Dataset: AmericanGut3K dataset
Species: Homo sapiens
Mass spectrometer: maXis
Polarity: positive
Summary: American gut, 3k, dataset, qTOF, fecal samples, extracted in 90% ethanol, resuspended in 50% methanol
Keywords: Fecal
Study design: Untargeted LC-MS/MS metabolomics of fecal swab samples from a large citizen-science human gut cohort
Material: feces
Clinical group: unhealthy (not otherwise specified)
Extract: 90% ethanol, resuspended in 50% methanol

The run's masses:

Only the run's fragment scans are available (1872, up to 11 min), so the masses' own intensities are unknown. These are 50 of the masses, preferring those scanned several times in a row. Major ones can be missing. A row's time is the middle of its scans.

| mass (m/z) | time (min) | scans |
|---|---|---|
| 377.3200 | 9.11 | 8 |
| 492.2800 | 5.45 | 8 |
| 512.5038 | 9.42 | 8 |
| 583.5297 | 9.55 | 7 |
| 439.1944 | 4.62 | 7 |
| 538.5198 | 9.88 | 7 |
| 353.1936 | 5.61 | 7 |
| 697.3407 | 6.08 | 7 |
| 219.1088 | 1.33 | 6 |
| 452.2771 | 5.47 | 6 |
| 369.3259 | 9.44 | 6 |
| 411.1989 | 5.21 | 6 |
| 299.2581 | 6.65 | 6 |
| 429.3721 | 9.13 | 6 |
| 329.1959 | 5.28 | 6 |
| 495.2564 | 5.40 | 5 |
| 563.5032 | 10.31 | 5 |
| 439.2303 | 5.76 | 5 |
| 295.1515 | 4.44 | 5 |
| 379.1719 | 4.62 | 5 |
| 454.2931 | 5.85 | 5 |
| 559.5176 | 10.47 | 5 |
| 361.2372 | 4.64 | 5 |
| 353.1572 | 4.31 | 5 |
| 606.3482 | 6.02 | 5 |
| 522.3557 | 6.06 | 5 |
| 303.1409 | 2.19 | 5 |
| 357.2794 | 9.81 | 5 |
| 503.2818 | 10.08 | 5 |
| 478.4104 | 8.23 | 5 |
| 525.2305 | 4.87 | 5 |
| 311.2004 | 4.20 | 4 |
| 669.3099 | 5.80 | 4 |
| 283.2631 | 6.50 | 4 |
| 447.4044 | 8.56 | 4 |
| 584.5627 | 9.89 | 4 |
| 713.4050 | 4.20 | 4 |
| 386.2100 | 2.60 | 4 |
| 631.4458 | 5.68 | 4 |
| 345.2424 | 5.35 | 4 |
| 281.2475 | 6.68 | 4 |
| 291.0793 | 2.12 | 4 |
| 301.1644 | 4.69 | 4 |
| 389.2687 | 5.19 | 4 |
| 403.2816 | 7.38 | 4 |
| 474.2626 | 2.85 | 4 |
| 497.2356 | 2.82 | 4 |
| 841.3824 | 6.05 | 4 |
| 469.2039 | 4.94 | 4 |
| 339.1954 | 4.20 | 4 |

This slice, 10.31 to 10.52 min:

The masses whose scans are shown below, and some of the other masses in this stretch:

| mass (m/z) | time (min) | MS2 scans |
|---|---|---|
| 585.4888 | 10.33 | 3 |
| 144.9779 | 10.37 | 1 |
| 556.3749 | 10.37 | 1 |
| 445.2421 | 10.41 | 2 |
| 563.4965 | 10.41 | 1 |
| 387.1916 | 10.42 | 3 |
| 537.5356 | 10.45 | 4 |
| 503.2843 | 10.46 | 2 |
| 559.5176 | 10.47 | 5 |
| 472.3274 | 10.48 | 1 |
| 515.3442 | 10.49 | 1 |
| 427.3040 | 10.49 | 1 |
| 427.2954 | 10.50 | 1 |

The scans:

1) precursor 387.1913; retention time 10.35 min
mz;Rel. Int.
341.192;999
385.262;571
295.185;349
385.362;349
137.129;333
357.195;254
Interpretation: Ion formula probably C21H27N2O5+.

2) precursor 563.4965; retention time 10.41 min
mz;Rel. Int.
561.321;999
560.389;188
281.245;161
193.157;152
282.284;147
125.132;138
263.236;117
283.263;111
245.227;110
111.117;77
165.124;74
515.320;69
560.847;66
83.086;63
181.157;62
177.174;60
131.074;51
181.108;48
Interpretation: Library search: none. No confident formula. By mass alone: 125.132 C9H17+, 111.117 C8H15+, 83.086 C6H11+.

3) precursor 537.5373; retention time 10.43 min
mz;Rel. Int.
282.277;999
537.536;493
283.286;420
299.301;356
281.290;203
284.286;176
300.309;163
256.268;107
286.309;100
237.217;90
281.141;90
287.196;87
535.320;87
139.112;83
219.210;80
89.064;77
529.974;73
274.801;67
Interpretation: [M+H]+ of C34H68N2O2; a weak lead is N-[2-(hexadecanoylamino)ethyl]hexadecanamide, CCCCCCCCCCCCCCCC(=O)NCCNC(=O)CCCCCCCCCCCCCCC or something close to it. This scan alone may not settle the call. (p = 0.68)

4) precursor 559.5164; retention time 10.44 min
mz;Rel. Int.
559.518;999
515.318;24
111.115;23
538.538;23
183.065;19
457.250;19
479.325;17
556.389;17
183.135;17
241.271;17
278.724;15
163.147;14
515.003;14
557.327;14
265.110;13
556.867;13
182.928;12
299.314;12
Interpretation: Elutes with scan 3, and together they fit one molecule, C34H68N2O2, as [M+H]+ there and [M+Na]+ here. So this ion is probably C34H68N2NaO2+.

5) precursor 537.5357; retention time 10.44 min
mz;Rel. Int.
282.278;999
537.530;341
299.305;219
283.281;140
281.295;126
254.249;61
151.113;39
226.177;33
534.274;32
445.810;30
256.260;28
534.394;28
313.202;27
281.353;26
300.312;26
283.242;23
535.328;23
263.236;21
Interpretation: [M+H]+ of C34H68N2O2; a weak lead is N-[2-(hexadecanoylamino)ethyl]hexadecanamide, CCCCCCCCCCCCCCCC(=O)NCCNC(=O)CCCCCCCCCCCCCCC or something close to it. (p = 0.66) Class: Fatty Acyls.

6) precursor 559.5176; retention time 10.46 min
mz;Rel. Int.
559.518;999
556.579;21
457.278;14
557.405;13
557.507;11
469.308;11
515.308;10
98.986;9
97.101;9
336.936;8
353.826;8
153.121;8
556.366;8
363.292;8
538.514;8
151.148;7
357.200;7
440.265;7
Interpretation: Comes out with scan 3, and the two masses fit one molecule, C34H68N2O2, as [M+H]+ there and [M+Na]+ here. The ion is then C34H68N2NaO2+.

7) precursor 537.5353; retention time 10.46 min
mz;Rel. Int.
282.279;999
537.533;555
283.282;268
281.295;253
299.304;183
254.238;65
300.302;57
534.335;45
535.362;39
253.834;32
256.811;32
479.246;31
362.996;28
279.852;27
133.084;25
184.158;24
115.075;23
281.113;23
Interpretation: Ion C34H69N2O2+, likely [M+H]+ of C34H68N2O2; structure open. This scan alone may not settle the call. (p = 0.93).
Chance of each structure for C34H68N2O2 [M+H]+:
  0.45 N-[2-(hexadecanoylamino)ethyl]hexadecanamide, CCCCCCCCCCCCCCCC(=O)NCCNC(=O)CCCCCCCCCCCCCCC
  0.55 something else

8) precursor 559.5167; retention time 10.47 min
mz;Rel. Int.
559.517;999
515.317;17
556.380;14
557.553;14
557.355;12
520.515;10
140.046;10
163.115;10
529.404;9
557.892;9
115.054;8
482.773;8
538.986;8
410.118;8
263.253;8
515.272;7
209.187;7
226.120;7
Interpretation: Comes out with scan 3, and together they fit one molecule, C34H68N2O2, as [M+H]+ there and [M+Na]+ here. So this ion is probably C34H68N2NaO2+.

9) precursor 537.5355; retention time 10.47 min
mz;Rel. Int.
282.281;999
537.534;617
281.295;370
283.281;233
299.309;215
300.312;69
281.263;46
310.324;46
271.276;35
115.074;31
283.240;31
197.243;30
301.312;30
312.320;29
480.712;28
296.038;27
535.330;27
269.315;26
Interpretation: Composition C34H69N2O2+; not identified further. This scan alone may not settle the call.

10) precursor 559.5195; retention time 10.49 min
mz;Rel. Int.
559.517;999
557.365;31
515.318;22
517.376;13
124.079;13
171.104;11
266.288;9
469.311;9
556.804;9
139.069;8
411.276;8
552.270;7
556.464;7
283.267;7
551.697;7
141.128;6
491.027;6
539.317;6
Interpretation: Elutes with scan 3, and together they fit one molecule, C34H68N2O2, as [M+H]+ there and [M+Na]+ here. That would make the ion C34H68N2NaO2+.

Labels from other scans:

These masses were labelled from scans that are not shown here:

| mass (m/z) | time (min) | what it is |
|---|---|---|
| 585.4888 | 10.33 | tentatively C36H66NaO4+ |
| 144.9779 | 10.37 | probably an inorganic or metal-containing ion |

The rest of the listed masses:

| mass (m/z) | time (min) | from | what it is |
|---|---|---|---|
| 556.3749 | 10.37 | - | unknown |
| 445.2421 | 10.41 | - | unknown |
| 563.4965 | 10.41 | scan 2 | unknown |
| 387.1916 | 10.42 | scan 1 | tentatively C21H27N2O5+ |
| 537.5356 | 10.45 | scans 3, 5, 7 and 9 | tentatively N-[2-(hexadecanoylamino)ethyl]hexadecanamide or an isomer, C34H68N2O2 [M+H]+, usually a lab contaminant |
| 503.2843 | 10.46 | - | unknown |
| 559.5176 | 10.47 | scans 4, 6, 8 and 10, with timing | probably [M+Na]+ of the molecule that gives 537.5356 (tentatively N-[2-(hexadecanoylamino)ethyl]hexadecanamide or an isomer), usually a lab contaminant |
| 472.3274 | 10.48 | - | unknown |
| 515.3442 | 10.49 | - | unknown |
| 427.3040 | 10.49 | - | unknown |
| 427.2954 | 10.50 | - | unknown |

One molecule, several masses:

- At 10.45 min, 2 masses probably come from one molecule, tentatively N-[2-(hexadecanoylamino)ethyl]hexadecanamide or an isomer (C34H68N2O2), usually a lab contaminant: 537.5356 [M+H]+ and 559.5176 [M+Na]+.